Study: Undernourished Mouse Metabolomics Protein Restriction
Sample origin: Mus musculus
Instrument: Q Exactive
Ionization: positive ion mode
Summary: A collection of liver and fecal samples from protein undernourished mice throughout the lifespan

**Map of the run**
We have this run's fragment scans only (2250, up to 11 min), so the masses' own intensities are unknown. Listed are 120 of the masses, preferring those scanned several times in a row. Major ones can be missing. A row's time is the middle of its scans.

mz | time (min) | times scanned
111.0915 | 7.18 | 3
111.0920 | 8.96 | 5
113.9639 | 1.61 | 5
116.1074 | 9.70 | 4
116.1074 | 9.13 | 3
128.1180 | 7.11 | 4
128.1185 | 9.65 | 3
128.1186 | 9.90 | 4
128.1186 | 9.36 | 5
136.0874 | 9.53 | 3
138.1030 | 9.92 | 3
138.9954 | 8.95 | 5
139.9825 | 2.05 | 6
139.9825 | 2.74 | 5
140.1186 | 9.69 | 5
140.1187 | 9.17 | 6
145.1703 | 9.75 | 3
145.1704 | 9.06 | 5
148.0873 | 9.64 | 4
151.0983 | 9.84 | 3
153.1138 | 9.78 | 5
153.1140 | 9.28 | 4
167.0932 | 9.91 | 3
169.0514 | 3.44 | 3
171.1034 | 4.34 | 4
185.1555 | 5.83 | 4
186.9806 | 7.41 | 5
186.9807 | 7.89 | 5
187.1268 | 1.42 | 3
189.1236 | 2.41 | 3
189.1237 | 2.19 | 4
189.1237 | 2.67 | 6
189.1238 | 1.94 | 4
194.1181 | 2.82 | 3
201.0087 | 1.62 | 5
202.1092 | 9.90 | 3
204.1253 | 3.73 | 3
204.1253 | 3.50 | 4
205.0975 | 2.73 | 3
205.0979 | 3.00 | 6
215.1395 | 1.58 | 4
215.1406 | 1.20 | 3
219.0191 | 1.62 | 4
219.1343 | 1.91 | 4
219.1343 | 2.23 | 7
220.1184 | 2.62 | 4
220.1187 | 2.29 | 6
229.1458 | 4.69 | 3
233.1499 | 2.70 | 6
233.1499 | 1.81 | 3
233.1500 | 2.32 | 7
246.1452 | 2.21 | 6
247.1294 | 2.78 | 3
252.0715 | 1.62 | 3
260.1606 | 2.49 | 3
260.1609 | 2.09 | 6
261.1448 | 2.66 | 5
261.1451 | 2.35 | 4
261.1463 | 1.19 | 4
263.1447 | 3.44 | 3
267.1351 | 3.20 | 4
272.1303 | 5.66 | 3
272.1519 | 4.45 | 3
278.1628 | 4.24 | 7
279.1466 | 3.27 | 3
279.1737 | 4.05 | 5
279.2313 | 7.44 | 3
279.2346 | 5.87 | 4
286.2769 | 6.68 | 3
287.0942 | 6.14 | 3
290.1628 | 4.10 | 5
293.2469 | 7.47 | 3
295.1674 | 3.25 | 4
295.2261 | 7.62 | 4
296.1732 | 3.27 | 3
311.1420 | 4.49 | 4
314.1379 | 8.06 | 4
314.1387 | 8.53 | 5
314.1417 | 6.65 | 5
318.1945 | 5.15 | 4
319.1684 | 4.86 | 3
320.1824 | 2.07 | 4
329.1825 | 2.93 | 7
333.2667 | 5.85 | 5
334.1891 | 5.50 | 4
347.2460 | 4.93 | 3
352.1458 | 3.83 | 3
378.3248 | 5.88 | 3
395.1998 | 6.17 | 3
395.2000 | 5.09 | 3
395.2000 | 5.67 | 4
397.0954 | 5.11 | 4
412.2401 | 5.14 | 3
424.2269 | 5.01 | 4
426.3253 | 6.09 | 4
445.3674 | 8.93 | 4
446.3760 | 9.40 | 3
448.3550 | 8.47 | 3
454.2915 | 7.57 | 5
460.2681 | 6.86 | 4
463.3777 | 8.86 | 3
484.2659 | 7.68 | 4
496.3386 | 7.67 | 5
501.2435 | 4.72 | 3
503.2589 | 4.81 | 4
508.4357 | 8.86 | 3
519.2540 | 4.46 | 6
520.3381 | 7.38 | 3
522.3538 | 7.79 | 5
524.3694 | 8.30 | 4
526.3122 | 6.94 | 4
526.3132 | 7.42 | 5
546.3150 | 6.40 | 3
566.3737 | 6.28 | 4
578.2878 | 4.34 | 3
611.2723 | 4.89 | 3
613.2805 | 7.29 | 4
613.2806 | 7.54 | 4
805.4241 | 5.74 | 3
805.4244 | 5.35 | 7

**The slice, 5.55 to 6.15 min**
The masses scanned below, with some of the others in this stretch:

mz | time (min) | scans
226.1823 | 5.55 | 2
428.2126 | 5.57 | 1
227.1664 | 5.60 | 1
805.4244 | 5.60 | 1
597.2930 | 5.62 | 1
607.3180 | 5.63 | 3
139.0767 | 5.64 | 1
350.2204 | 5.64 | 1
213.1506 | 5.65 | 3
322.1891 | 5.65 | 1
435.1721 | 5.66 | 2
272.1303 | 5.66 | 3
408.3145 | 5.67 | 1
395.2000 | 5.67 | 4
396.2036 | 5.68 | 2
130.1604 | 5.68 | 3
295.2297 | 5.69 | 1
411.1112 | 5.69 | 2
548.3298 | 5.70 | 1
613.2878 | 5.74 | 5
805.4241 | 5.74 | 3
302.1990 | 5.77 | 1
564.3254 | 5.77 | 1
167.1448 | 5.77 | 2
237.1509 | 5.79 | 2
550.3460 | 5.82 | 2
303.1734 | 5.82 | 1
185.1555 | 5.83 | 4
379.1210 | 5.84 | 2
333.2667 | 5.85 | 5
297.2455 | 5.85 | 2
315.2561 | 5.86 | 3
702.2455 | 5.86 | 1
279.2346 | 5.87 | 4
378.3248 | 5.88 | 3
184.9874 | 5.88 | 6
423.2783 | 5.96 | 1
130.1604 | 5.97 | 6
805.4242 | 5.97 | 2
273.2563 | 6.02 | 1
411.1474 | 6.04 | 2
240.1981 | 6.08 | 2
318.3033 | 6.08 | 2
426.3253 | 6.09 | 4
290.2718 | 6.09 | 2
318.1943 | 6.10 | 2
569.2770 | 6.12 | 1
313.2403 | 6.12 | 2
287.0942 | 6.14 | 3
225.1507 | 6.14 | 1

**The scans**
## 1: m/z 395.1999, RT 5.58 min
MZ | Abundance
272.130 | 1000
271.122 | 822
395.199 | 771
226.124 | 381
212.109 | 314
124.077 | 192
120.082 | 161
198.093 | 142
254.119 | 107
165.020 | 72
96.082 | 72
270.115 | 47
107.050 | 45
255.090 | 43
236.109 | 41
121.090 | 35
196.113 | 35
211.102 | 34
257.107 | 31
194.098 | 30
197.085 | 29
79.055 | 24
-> Tentative composition C23H27N2O4+. This scan alone may not settle the call. (p = 0.84)

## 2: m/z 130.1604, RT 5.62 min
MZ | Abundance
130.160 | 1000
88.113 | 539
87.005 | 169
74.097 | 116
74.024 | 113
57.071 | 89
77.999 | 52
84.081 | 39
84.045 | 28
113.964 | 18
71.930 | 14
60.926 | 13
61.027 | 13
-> Fragments: 88.113 C5H14N+, 74.097 C4H12N+, 57.071 C4H9+. The ion is C8H20N+. (p = 1.00)

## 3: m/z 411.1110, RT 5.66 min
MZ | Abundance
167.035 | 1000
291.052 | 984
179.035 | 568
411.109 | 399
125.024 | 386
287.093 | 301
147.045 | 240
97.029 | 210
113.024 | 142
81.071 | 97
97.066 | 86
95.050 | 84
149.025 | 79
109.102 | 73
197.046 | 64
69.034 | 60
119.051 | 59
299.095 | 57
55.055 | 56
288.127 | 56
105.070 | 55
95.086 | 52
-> C22H19O8+; most likely C22H18O8 as [M+H]+. No structure assigned. This scan alone may not settle the call. (p = 0.77)

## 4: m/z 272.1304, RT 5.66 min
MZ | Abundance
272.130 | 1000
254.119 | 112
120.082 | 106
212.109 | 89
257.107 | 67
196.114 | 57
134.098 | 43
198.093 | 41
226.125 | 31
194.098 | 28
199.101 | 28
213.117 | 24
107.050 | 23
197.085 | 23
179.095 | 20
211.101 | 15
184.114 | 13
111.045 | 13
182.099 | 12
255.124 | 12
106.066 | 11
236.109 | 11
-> Mass differences fit H2O to 254.119, 2 H2O to 236.109, CH2O2 to 226.125, C2H4O2 to 212.109. C16H18NO3+; most likely C16H17NO3 as [M+H]+. No structure assigned. This scan alone may not settle the call. (p = 0.77)

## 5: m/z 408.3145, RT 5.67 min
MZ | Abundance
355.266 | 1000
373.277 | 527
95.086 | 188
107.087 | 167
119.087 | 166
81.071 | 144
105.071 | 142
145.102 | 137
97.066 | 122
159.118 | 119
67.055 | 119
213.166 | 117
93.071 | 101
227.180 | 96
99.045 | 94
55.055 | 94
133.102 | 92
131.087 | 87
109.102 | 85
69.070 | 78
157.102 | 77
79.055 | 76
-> Mass differences fit H2O + NH3 to 373.277. Tentatively 12-Ketolithocholic acid, CC(CCC(=O)O)C1CCC2C3CCC4CC(O)CCC4(C)C3CC(=O)C12C (C24H38O4, [M+NH4]+). This scan alone may not settle the call. (p = 0.60).
Ranked candidates for C24H38O4 [M+NH4]+: 12-Ketolithocholic acid, CC(CCC(=O)O)C1CCC2C3CCC4CC(O)CCC4(C)C3CC(=O)C12C 0.60; 3a,7k-chenodeoxy-cholic-acid, CC(CCC(=O)O)C1CCC2C3C(=O)CC4CC(O)CCC4(C)C3CCC12C 0.06; 3beta-Hydroxy-11-oxo-5beta-cholan-24-oic Acid, CC(CCC(=O)O)C1CCC2C3CCC4CC(O)CCC4(C)C3C(=O)CC12C 0.03; CC(CCC(=O)O)C1CCC2C3CC(=O)C4CC(O)CCC4(C)C3CCC12C 0.03; not listed 0.28

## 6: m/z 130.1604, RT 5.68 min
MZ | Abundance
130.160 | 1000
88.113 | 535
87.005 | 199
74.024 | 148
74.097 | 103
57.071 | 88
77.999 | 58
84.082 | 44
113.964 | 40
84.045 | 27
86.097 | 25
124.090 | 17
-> Peaks explained: 88.113 C5H14N+, 86.097 C5H12N+, 74.097 C4H12N+, 57.071 C4H9+. The ion is C8H20N+. (p = 1.00)

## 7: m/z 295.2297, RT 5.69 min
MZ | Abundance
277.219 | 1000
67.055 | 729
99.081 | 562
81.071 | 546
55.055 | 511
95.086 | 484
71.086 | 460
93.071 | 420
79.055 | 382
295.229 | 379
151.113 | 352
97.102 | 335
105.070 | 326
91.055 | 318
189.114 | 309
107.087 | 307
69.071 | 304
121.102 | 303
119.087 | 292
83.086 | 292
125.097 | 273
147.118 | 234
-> Mass differences fit H2O to 277.219. Assigned ions: 277.219 C18H29O2+, 99.081 C6H11O+, 67.055 C5H7+. Tentative composition C18H31O3+. (p = 0.80)

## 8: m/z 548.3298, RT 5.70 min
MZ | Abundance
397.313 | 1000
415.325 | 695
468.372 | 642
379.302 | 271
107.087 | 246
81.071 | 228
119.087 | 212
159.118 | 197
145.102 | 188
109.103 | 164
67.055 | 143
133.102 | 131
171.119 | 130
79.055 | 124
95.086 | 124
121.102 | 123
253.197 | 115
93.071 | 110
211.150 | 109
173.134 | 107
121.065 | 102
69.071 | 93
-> Mass differences fit SO3 to 468.372. The ion is C27H50NO8S+. This scan alone may not settle the call. (p = 0.95)

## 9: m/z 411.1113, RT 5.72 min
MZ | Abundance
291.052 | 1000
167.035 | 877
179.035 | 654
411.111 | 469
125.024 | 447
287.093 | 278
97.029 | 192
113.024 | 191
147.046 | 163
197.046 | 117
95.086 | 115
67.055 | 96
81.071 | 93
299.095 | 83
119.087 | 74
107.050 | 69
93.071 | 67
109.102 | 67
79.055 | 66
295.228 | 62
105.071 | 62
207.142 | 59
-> C22H19O8+; most likely C22H18O8 as [M+H]+. No structure assigned. (p = 0.95)

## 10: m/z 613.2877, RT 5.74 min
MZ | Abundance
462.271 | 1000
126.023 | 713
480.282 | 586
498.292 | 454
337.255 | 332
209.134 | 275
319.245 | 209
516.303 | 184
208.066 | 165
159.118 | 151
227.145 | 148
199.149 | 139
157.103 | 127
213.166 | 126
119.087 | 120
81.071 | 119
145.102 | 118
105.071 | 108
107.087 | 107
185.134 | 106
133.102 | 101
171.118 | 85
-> Fragments: 516.303 C26H46NO7S+, 498.292 C23H48NO6S2+, 126.023 C2H8NO3S+. Tentatively 3-Sulfocholyltaurine, CC(CCC(=O)NCCS(=O)(=O)O)C1CCC2C3C(O)CC4CC(OS(=O)(=O)O)CCC4(C)C3CC(O)C12C or a related isomer (C26H45NO10S2, [M+NH4]+). (p = 0.52).
Ranked candidates for C26H45NO10S2 [M+NH4]+: 3-Sulfocholyltaurine, CC(CCC(=O)NCCS(=O)(=O)O)C1CCC2C3C(O)CC4CC(OS(=O)(=O)O)CCC4(C)C3CC(O)C12C 0.26; CC(CCC(=O)NCCS(=O)(=O)O)C1CCC2C3C(OS(=O)(=O)O)CC4CC(O)CCC4(C)C3CC(O)C12C 0.16; not listed 0.58

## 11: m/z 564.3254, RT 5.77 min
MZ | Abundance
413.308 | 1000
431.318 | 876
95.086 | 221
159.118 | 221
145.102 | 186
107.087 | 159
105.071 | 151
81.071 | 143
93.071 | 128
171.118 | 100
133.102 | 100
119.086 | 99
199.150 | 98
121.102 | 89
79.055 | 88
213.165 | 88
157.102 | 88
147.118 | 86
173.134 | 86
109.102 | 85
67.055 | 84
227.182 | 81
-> C27H50NO9S+; most likely C27H46O9S as [M+NH4]+. No structure assigned. This scan alone may not settle the call. (p = 0.84)

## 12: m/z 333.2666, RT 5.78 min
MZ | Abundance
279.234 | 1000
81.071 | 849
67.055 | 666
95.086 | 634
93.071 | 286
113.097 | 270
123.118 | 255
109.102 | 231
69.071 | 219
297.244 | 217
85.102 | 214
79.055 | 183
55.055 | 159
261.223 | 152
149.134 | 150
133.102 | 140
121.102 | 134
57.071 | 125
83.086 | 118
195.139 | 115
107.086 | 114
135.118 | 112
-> Mass differences fit 2 H2O to 297.244, 3 H2O to 279.234. Tentative composition C18H37O5+. Another ion of the same compound would help confirm this. (p = 0.53)

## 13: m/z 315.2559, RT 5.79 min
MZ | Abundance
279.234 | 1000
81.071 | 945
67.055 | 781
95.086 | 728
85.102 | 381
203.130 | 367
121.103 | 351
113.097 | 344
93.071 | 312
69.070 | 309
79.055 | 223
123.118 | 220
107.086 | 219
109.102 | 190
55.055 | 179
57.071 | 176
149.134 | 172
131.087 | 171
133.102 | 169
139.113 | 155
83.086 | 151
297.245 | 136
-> Mass differences fit H2O to 297.245, 2 H2O to 279.234. Tentatively Dibutyl sebacate, CCCCOC(=O)CCCCCCCCC(=O)OCCCC (C18H34O4, [M+H]+). This scan alone may not settle the call. (p = 0.67).
Ranked candidates for C18H34O4 [M+H]+: Dibutyl sebacate, CCCCOC(=O)CCCCCCCCC(=O)OCCCC 0.67; not listed 0.33

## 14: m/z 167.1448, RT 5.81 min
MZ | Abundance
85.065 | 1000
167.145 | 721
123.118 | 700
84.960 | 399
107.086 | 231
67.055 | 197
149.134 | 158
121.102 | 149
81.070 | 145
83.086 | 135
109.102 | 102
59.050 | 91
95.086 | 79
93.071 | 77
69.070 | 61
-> Assigned ions: 149.134 C11H17+, 123.118 C9H15+, 121.102 C9H13+, 107.086 C8H11+, 85.065 C5H9O+, 67.055 C5H7+. The ion is C11H19O+. (p = 1.00)

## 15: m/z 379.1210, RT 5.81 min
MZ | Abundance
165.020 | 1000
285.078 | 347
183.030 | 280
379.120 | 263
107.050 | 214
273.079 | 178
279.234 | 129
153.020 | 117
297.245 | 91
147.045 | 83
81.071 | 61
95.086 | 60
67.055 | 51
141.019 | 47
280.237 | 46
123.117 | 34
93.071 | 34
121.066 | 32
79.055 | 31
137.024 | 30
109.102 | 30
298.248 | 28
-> Assigned product ions: 285.078 C16H13O5+, 183.030 C8H7O5+, 165.020 C8H5O4+, 107.050 C7H7O+. C22H19O6+; most likely C22H18O6 as [M+H]+. No structure assigned. (p = 0.98).
Ranked candidates for C22H18O6 [M+H]+: Phelligrin A, O=C1CC(c2ccc(O)cc2)Oc2cc(O)c(Cc3ccccc3O)c(O)c21 0.16; O=C1CC(c2ccc(O)cc2)Oc2c(Cc3ccc(O)cc3)c(O)cc(O)c21 0.05; O=C1CC(c2ccc(O)cc2)Oc2c(Cc3ccccc3O)c(O)cc(O)c21 (in silico) 0.04; not listed 0.75

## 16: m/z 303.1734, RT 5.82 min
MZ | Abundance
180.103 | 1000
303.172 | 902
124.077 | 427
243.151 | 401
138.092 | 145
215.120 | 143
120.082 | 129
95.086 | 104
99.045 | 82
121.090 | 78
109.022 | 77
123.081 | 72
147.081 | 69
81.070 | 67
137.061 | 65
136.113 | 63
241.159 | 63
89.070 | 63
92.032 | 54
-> Mass differences fit C2H4O2 to 243.151. Tentative composition C17H23N2O3+. This scan alone may not settle the call. (p = 0.61).
Ranked candidates for C17H22N2O3 [M+H]+: CCC1=C(C)C(=O)NC1=Cc1[nH]c(C)c(CCC(=O)O)c1C 0.19; not listed 0.81

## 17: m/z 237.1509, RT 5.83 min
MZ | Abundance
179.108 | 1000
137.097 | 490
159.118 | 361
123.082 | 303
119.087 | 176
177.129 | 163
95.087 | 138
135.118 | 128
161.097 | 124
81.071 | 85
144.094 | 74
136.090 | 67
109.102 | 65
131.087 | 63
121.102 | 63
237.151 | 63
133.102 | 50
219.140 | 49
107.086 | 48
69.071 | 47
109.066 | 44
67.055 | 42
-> Mass differences fit C2H4O2 to 177.129. Tentative composition C14H21O3+. This scan alone may not settle the call. (p = 0.67).
Ranked candidates for C14H20O3 [M+H]+: CC(=O)C=C(C)C12OOC(C=C1C)CC2(C)C 0.30; CC(=O)C=C(C)C12OC1(C)C1OC1CC2(C)C 0.07; 4-[5-(4-oxopentan-2-yl)furan-2-yl]pentan-2-one, CC(=O)CC(C)c1ccc(C(C)CC(C)=O)o1 0.07; not listed 0.56

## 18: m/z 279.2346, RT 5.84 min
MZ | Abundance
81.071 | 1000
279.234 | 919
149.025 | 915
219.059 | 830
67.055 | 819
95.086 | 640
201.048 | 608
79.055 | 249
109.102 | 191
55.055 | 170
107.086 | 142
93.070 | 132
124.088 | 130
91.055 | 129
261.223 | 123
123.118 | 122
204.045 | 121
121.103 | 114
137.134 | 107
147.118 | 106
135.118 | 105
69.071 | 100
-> Comes out with scan 13, and together they fit one molecule, C18H34O4, as [M+H]+ there and [M+H-2H2O]+ here. That would make the ion C18H31O2+.

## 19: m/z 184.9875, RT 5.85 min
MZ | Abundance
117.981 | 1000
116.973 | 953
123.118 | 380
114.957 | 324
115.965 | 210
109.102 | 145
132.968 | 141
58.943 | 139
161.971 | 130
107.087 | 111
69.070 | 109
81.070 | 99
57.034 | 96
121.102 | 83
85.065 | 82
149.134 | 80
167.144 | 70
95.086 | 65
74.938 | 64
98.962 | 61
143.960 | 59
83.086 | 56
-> Likely inorganic or metal-containing ion. This scan alone may not settle the call. (p = 0.59)

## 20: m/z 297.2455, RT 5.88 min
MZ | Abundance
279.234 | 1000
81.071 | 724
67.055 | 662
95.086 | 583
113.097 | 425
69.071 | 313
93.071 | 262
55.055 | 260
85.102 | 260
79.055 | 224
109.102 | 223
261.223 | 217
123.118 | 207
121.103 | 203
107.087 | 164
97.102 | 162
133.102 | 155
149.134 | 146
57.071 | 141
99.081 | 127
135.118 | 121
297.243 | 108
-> Comes out with scan 13, and together they fit one molecule, C18H34O4, as [M+H]+ there and [M+H-H2O]+ here. So this ion is probably C18H33O3+.

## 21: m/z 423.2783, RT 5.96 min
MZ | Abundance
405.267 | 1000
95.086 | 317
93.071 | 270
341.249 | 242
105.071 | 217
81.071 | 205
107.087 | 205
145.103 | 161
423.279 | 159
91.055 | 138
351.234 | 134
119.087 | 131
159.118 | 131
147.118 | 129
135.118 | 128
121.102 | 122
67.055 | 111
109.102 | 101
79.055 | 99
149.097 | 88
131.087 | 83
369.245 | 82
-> Mass differences fit H2O to 405.267. Tentative composition C24H39O6+. Another ion of the same compound would help confirm this. (p = 0.79)

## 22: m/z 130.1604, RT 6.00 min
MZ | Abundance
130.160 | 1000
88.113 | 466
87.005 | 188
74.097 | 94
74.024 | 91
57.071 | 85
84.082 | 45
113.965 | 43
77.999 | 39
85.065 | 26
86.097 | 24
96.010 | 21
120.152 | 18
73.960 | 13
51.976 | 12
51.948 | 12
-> Mass differences fit C3H6 to 88.113, C4H8 to 74.097. Tentative composition C8H20N+. This scan alone may not settle the call. (p = 0.63)

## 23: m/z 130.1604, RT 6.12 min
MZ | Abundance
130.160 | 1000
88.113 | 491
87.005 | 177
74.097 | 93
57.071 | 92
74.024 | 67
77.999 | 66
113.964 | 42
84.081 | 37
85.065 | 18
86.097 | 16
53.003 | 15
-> Mass differences fit C3H6 to 88.113, C4H8 to 74.097. Tentative composition C8H20N+. This scan alone may not settle the call. (p = 0.67)

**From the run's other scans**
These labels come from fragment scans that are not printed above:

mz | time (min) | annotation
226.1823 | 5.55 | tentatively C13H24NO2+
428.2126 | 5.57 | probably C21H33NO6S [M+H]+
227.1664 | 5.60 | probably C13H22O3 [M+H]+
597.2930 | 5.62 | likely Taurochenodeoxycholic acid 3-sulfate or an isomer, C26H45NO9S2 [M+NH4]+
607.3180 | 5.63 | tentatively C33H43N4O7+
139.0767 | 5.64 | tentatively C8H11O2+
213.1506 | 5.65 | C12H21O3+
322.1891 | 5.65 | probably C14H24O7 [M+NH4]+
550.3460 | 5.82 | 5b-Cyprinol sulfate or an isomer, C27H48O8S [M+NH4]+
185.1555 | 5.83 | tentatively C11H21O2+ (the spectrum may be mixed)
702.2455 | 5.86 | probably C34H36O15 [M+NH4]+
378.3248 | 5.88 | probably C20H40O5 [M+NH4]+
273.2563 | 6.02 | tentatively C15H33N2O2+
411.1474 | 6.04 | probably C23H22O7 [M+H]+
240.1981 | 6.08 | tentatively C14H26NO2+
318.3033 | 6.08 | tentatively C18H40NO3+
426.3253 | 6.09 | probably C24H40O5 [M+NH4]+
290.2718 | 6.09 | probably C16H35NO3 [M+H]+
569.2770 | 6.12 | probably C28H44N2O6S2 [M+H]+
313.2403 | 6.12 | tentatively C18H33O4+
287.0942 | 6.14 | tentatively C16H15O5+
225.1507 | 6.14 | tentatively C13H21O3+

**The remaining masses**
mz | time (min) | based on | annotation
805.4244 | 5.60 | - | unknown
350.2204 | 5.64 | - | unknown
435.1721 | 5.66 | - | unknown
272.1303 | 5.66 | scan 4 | probably C16H17NO3 [M+H]+
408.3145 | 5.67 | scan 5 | tentatively 12-Ketolithocholic acid, C24H38O4 [M+NH4]+
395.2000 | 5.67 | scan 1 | tentatively C23H27N2O4+
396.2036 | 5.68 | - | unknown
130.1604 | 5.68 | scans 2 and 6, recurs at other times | C8H20N+ (perhaps background, or a peak's tail)
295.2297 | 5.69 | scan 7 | tentatively C18H31O3+
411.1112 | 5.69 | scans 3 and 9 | probably C22H18O8 [M+H]+
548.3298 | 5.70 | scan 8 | probably C27H50NO8S+
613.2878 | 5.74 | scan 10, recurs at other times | tentatively 3-Sulfocholyltaurine or an isomer, C26H45NO10S2 [M+NH4]+ (perhaps background, or a peak's tail)
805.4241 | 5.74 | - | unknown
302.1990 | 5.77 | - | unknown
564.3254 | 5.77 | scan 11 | probably C27H46O9S [M+NH4]+
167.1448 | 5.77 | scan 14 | C11H19O+
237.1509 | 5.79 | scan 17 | tentatively C14H21O3+
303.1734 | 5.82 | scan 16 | tentatively C17H23N2O3+
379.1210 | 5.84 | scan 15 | probably C22H18O6 [M+H]+
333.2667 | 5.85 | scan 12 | tentatively C18H37O5+
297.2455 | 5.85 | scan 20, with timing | probably [M+H-H2O]+ of the molecule that gives 315.2561 (tentatively Dibutyl sebacate), usually a lab contaminant
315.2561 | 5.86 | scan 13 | tentatively Dibutyl sebacate, C18H34O4 [M+H]+, usually a lab contaminant
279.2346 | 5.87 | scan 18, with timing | probably [M+H-2H2O]+ of the molecule that gives 315.2561 (tentatively Dibutyl sebacate), usually a lab contaminant
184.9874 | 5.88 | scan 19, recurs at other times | probably an inorganic or metal-containing ion (perhaps background, or a peak's tail)
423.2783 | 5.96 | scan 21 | tentatively C24H39O6+
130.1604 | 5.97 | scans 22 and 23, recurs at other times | tentatively C8H20N+ (perhaps background, or a peak's tail)
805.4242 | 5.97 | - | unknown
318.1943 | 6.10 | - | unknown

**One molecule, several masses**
- At 5.86 min, 3 masses probably come from one molecule, tentatively Dibutyl sebacate (C18H34O4), usually a lab contaminant: 315.2561 [M+H]+, 297.2455 [M+H-H2O]+ and 279.2346 [M+H-2H2O]+.